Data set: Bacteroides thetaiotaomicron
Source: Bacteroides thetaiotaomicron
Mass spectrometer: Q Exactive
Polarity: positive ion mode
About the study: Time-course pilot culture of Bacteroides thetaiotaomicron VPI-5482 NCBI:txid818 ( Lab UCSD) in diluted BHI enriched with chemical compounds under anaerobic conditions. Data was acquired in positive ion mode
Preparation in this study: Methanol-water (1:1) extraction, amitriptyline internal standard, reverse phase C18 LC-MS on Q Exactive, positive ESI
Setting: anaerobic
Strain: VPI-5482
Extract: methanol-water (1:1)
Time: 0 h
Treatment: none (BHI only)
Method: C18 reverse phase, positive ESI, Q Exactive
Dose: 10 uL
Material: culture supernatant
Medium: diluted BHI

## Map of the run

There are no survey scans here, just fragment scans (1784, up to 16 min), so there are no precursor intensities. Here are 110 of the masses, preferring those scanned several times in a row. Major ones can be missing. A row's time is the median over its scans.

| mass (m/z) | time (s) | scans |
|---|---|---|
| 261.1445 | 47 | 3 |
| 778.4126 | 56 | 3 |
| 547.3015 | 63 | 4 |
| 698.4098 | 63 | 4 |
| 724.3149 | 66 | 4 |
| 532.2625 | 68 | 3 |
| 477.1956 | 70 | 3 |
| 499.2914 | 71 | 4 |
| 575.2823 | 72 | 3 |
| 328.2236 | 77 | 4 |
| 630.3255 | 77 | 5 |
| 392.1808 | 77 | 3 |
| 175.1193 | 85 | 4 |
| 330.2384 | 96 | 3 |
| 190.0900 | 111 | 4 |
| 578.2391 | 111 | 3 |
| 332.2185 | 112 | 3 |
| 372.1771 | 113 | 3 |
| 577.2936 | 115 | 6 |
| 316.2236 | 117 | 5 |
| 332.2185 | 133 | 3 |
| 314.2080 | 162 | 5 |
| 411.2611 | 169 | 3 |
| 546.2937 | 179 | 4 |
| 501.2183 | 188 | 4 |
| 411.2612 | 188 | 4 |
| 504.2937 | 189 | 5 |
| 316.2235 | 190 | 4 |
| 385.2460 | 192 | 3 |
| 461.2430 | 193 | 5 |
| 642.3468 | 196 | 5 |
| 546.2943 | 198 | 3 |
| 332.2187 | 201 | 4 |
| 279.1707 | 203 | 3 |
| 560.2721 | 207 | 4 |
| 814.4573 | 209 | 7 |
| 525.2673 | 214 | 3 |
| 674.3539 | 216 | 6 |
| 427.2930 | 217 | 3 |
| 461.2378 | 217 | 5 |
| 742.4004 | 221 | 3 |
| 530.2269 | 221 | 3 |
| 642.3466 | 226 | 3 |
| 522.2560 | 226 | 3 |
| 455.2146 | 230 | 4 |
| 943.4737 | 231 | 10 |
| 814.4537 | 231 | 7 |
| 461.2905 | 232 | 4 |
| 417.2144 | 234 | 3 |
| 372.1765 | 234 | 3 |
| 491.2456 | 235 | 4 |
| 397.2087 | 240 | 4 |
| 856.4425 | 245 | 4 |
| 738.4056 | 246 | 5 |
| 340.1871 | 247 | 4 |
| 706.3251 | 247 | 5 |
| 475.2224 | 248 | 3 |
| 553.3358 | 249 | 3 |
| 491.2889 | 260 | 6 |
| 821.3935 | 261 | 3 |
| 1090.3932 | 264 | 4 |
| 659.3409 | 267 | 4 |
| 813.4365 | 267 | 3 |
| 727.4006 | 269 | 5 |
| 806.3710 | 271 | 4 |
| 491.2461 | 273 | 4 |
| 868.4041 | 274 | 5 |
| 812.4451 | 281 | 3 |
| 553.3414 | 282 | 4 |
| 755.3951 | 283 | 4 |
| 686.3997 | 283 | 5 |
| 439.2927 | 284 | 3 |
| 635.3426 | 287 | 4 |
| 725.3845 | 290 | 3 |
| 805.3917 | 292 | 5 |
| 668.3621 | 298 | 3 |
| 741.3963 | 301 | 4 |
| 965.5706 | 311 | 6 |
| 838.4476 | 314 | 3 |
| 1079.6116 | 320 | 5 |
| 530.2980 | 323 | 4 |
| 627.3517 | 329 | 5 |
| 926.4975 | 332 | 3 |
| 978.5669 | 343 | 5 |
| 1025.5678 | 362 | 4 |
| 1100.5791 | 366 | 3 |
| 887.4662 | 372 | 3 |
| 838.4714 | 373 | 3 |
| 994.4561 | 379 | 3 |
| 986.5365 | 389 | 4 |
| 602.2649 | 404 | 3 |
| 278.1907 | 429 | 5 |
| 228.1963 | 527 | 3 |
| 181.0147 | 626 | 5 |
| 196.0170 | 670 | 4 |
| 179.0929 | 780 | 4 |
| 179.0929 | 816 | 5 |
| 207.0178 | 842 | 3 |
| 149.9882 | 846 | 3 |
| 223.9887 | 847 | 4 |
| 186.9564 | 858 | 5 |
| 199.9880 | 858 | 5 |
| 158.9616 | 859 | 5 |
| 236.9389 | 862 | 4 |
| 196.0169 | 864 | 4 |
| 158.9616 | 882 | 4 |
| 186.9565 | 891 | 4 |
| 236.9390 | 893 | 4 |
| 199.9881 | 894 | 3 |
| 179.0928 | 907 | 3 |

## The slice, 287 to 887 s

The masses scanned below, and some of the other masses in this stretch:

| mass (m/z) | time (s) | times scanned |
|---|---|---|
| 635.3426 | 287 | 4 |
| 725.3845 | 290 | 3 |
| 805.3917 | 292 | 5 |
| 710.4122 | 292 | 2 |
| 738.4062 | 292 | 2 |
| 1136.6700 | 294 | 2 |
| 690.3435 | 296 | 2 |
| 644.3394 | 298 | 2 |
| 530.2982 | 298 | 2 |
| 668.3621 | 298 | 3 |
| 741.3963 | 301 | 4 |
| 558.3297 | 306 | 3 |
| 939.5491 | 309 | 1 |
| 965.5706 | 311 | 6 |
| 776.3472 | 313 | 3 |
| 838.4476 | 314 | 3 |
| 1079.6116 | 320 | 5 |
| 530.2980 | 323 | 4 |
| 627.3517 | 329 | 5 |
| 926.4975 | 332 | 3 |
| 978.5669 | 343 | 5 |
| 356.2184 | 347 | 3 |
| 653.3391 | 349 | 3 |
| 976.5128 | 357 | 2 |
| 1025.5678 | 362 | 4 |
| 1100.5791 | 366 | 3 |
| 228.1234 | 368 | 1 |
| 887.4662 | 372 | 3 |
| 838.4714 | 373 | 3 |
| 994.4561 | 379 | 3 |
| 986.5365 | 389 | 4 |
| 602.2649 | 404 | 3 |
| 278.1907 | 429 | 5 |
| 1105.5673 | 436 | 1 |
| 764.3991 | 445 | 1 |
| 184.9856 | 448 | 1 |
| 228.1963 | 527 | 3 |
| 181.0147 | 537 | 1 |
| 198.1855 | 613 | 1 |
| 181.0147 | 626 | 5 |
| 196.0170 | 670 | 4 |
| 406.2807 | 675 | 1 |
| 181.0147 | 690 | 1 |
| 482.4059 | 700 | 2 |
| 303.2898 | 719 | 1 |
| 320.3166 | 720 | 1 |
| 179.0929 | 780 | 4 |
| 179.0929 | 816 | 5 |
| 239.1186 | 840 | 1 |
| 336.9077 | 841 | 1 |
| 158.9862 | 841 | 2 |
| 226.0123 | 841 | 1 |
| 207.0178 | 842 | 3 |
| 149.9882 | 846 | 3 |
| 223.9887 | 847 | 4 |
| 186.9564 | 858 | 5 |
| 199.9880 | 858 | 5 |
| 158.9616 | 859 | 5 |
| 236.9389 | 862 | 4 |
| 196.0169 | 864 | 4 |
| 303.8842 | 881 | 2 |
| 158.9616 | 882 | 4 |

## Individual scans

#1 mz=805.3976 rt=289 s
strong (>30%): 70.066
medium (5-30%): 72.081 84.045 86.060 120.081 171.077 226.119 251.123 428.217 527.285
Low-mass fragments fit 171.077 C7H11N2O3+, 120.081 C8H10N+, 86.060 C4H8NO+, 84.045 C4H6NO+, 72.081 C4H10N+, 70.066 C4H8N+.

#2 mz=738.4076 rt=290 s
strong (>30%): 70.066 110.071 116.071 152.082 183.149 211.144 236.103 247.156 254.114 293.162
Ion C34H56N7O11+, likely [M+H]+ of C34H55N7O11; structure open. Confidence 0.76.
Peaks:
- m/z 70.066 C4H8N+
- m/z 110.071 C5H8N3+
- m/z 116.071 C5H10NO2+
- m/z 152.082 C7H10N3O+
- m/z 183.149 C10H19N2O+
- m/z 211.144 C11H19N2O2+
- m/z 236.103 C11H14N3O3+
- m/z 247.156 C13H19N4O+
- m/z 254.114 C11H16N3O4+
- m/z 293.162 C14H21N4O3+
Structure candidates for C34H55N7O11 [M+H]+, most likely first:
- CC(C)CC(NC(=O)C1CCCN1C(=O)C(CC(C)C)NC(=O)C(Cc1cnc[nH]1)NCC(=O)C(O)C(O)C(O)CO)C(=O)N1CCCC1C(=O)O (in silico): 0.13
- other: 0.87

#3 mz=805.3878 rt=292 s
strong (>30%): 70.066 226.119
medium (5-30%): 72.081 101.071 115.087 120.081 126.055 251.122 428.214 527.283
Low-mass fragments fit 126.055 C6H8NO2+, 120.081 C8H10N+, 115.087 C5H11N2O+, 101.071 C4H9N2O+, 72.081 C4H10N+, 70.066 C4H8N+.

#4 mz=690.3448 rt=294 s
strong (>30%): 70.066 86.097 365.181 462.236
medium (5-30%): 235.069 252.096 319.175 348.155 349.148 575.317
Tentative composition C30H49N7NaO10+. Confidence 0.53.
Peaks:
- m/z 70.066 C4H8N+
- m/z 86.097 C5H12N+
- m/z 235.069 C9H12N2NaO4+
- m/z 252.096 C9H15N3NaO4+

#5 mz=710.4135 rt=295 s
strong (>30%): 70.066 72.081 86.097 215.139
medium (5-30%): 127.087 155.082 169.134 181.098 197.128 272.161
[M+H]+ of C33H55N7O10; probably CC(C)CC(NC(=O)C(NC(=O)C1CCCN1C(=O)C(N)CCC(=O)O)C(C)C)C(=O)NCC(=O)N1CCCC1C(=O)NC(C(=O)O)C(C)C or a near isomer. Confidence 0.74.
Peaks:
- m/z 70.066 C4H8N+
- m/z 72.081 C4H10N+
- m/z 86.097 C5H12N+
- m/z 127.087 C6H11N2O+
- m/z 155.082 C7H11N2O2+
- m/z 169.134 C9H17N2O+
- m/z 181.098 C9H13N2O2+
- m/z 197.128 C10H17N2O2+
- m/z 215.139 C10H19N2O3+
- m/z 272.161 C12H22N3O4+

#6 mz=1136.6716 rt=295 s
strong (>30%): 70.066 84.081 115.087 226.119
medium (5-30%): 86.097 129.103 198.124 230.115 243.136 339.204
Low-mass fragments fit 129.103 C6H13N2O+, 115.087 C5H11N2O+, 86.097 C5H12N+, 84.081 C5H10N+, 70.066 C4H8N+.

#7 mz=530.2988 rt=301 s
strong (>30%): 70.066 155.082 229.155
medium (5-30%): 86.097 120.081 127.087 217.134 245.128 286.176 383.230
[M+H]+ of C27H39N5O6; a weak lead is CCC(C)C(NC(=O)C1CCCN1C(=O)CNC(=O)C1CCCN1C(=O)C(N)Cc1ccccc1)C(=O)O or something close to it. Confidence 0.53. Likely class: Polypeptides.
Peaks:
- m/z 70.066 C4H8N+
- m/z 86.097 C5H12N+
- m/z 120.081 C8H10N+
- m/z 127.087 C6H11N2O+
- m/z 155.082 C7H11N2O2+
- m/z 217.134 C13H17N2O+
- m/z 229.155 C11H21N2O3+
- m/z 245.128 C14H17N2O2+
- m/z 286.176 C13H24N3O4+
- m/z 383.230 C18H31N4O5+
Structure candidates for C27H39N5O6 [M+H]+, most likely first:
- CCC(C)C(NC(=O)C1CCCN1C(=O)CNC(=O)C1CCCN1C(=O)C(N)Cc1ccccc1)C(=O)O: 0.40
- CC(C)CC(NC(=O)C1CCCN1C(=O)CNC(=O)C1CCCN1C(=O)C(N)Cc1ccccc1)C(=O)O (in silico): 0.04
- other: 0.56

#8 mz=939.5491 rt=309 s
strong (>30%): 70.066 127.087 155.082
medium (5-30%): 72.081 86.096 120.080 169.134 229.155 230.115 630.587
Low-mass fragments fit 169.134 C9H17N2O+, 155.082 C7H11N2O2+, 127.087 C6H11N2O+, 86.096 C5H12N+, 72.081 C4H10N+, 70.066 C4H8N+.

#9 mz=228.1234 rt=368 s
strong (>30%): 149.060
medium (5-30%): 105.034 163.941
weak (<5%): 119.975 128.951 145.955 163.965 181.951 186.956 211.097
Likely 2-(2-Hydroxyethoxy)ethyl benzoate, O=C(OCCOCCO)c1ccccc1 (C11H14O4, [M+NH4]+). Confidence 0.76. Likely class: Benzene and substituted derivatives.
Peaks:
- m/z 105.034 C7H5O+ benzoyl
- m/z 149.060 C9H9O2+
Structure candidates for C11H14O4 [M+NH4]+, most likely first:
- 2-(2-Hydroxyethoxy)ethyl benzoate, O=C(OCCOCCO)c1ccccc1: 0.76
- other: 0.24

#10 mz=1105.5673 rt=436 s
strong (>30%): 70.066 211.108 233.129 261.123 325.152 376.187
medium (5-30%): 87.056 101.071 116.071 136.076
Low-mass fragments fit 136.076 C8H10NO+, 116.071 C5H10NO2+, 101.071 C4H9N2O+, 87.056 C3H7N2O+, 70.066 C4H8N+.

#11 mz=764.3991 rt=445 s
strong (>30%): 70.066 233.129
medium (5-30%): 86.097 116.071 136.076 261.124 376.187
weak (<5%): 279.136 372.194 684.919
Ion C39H54N7O9+, likely [M+H]+ of C39H53N7O9; structure open. Confidence 0.74.
Peaks:
- m/z 70.066 C4H8N+
- m/z 86.097 C5H12N+
- m/z 116.071 C5H10NO2+
- m/z 136.076 C8H10NO+
- m/z 233.129 C13H17N2O2+
- m/z 261.124 C14H17N2O3+

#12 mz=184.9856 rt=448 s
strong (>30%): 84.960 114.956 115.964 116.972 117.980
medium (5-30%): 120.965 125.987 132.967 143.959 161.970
Likely inorganic or metal-containing ion. Confidence 0.80.

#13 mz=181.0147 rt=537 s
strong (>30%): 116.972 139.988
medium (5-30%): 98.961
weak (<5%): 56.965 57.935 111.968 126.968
Likely inorganic or metal-containing ion. Confidence 0.80.

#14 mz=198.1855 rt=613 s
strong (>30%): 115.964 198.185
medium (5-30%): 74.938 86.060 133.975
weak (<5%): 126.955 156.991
Tentative composition C12H24NO+. Much of the strong signal is not assigned to this ion.

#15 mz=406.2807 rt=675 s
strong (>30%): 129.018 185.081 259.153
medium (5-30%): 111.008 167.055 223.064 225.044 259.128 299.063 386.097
Low-mass fragments fit 129.018 C5H5O4+, 111.008 C5H3O3+.

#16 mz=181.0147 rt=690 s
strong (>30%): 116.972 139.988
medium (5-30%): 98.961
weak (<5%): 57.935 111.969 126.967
Likely inorganic or metal-containing ion. Confidence 0.80.

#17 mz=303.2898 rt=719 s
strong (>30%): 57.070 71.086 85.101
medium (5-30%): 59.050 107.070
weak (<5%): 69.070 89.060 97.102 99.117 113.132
[M+H]+ of C18H38O3; a weak lead is 1-(1-dodecoxypropan-2-yloxy)propan-2-ol, CCCCCCCCCCCCOCC(C)OCC(C)O or something close to it. Confidence 0.51. Likely class: Organooxygen compounds.
Peaks:
- m/z 57.070 C4H9+
- m/z 59.050 C3H7O+
- m/z 71.086 C5H11+
- m/z 85.101 C6H13+
- m/z 107.070 C4H11O3+

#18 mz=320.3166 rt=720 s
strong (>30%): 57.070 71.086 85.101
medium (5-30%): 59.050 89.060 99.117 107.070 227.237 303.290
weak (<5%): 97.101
Comes out with scan 17, and together they fit one molecule, C18H38O3, as [M+H]+ there and [M+NH4]+ here. The ion is then C18H42NO3+.
Peaks:
- m/z 57.070 C4H9+
- m/z 59.050 C3H7O+
- m/z 71.086 C5H11+
- m/z 85.101 C6H13+
- m/z 97.101 C7H13+
- m/z 99.117 C7H15+
- m/z 107.070 C4H11O3+
- m/z 227.237 C15H31O+
- m/z 303.290 C18H39O3+
Structure candidates for C18H38O3 [M+NH4]+, most likely first:
- 1-(1-dodecoxypropan-2-yloxy)propan-2-ol, CCCCCCCCCCCCOCC(C)OCC(C)O: 0.24
- other: 0.76

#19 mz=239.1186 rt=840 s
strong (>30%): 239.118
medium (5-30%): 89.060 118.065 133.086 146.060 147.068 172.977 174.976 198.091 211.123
Tentative composition C15H15N2O+. This spectrum alone may not be enough to confirm it. Confidence 0.84.
Peaks:
- m/z 118.065 C8H8N+
- m/z 146.060 C9H8NO+
- m/z 147.068 C9H9NO+•
- m/z 198.091 C13H12NO+
- m/z 211.123 C14H15N2+
- m/z 239.118 C15H15N2O+ (precursor)

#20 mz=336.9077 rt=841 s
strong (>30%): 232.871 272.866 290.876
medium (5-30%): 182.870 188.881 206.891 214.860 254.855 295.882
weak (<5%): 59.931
Likely inorganic or metal-containing ion. Confidence 0.80.

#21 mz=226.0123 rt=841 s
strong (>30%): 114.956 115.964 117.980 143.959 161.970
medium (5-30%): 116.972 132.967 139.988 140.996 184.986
Likely inorganic or metal-containing ion. Confidence 0.80.

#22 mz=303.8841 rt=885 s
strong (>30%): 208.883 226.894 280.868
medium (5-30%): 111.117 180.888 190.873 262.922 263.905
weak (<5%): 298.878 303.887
Likely inorganic or metal-containing ion. Confidence 0.80.

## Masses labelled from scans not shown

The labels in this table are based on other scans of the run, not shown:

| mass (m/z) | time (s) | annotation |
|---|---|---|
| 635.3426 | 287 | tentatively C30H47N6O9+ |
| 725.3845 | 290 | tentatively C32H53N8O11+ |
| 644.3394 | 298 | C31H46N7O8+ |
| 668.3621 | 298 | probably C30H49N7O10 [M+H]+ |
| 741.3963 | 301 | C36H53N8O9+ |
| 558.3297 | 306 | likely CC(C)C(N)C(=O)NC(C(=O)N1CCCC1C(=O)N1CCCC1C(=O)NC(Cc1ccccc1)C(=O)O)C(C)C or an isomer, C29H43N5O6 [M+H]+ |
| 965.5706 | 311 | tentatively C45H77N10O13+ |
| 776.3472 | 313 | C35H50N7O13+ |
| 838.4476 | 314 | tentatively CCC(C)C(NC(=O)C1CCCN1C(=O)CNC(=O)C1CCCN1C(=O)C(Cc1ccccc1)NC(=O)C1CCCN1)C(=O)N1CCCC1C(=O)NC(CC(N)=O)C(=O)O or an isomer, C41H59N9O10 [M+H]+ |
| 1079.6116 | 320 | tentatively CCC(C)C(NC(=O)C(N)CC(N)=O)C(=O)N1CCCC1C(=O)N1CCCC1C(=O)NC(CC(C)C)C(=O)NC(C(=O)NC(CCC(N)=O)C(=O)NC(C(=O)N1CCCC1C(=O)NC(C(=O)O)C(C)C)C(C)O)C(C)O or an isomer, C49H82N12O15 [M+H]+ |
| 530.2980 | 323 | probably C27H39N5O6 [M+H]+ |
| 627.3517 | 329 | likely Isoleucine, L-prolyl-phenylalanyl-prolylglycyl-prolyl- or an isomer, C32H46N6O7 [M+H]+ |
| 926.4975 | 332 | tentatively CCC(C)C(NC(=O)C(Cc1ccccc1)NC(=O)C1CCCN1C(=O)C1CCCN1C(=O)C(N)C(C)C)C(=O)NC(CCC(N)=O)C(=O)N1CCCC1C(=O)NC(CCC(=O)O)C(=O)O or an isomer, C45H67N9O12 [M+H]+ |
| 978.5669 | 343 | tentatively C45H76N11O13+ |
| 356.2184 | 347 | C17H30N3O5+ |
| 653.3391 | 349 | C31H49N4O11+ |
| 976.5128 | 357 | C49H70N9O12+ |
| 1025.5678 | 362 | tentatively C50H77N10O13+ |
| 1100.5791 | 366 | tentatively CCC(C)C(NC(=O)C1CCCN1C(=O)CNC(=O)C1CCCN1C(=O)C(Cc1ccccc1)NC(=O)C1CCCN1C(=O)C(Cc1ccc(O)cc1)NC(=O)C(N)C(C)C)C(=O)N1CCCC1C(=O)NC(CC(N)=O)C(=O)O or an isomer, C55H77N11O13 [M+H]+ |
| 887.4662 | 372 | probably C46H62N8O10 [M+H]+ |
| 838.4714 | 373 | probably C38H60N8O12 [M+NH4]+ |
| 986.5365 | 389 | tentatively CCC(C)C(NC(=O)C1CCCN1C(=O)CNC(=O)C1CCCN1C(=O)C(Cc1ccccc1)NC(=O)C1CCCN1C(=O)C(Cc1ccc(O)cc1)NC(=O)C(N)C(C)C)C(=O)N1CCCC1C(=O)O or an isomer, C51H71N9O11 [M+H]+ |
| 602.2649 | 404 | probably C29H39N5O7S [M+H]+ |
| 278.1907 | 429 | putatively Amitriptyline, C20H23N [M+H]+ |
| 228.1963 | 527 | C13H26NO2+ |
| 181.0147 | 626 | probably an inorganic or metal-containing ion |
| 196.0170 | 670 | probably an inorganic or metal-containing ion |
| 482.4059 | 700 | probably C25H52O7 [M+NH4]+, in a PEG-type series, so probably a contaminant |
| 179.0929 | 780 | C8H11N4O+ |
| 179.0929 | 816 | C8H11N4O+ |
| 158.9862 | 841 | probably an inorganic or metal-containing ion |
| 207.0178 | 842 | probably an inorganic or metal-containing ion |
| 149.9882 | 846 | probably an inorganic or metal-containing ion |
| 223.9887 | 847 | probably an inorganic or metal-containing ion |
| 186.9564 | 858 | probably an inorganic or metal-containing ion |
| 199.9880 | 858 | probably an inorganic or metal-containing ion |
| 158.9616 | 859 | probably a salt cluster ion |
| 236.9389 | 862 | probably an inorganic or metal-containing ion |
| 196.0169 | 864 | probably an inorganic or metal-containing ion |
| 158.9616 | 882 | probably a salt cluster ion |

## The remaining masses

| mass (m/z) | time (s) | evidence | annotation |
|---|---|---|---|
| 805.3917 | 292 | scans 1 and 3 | unlabelled |
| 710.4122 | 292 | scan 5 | likely CC(C)CC(NC(=O)C(NC(=O)C1CCCN1C(=O)C(N)CCC(=O)O)C(C)C)C(=O)NCC(=O)N1CCCC1C(=O)NC(C(=O)O)C(C)C or an isomer, C33H55N7O10 [M+H]+ |
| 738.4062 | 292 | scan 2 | probably C34H55N7O11 [M+H]+ |
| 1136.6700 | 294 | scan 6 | unlabelled |
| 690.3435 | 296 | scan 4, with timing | probably [M+Na]+ of the molecule that gives 668.3621 (C30H49N7O10) |
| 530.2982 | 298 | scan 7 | tentatively CCC(C)C(NC(=O)C1CCCN1C(=O)CNC(=O)C1CCCN1C(=O)C(N)Cc1ccccc1)C(=O)O or an isomer, C27H39N5O6 [M+H]+ |
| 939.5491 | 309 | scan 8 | unlabelled |
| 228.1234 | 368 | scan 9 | likely 2-(2-Hydroxyethoxy)ethyl benzoate, C11H14O4 [M+NH4]+, usually a lab contaminant |
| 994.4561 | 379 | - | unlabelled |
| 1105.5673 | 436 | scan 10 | unlabelled |
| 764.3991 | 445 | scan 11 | probably C39H53N7O9 [M+H]+ |
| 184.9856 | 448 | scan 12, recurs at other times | probably an inorganic or metal-containing ion (perhaps background, or a peak's tail) |
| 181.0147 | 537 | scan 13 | probably an inorganic or metal-containing ion |
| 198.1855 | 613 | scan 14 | tentatively C12H24NO+ (the spectrum may be mixed) |
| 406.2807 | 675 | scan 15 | unlabelled |
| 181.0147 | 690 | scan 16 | probably an inorganic or metal-containing ion |
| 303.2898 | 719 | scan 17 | tentatively 1-(1-dodecoxypropan-2-yloxy)propan-2-ol or an isomer, C18H38O3 [M+H]+, usually a lab contaminant |
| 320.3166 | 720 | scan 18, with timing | probably [M+NH4]+ of the molecule that gives 303.2898 (tentatively 1-(1-dodecoxypropan-2-yloxy)propan-2-ol or an isomer), usually a lab contaminant |
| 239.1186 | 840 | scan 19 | tentatively C15H15N2O+ |
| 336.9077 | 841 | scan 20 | probably an inorganic or metal-containing ion |
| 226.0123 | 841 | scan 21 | probably an inorganic or metal-containing ion |
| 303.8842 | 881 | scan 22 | probably an inorganic or metal-containing ion |

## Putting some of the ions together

- At 298 s, 2 masses probably come from one molecule, C30H49N7O10: 668.3621 [M+H]+ and 690.3435 [M+Na]+.
- At 719 s, 2 masses probably come from one molecule, tentatively 1-(1-dodecoxypropan-2-yloxy)propan-2-ol or an isomer (C18H38O3), usually a lab contaminant: 303.2898 [M+H]+ and 320.3166 [M+NH4]+.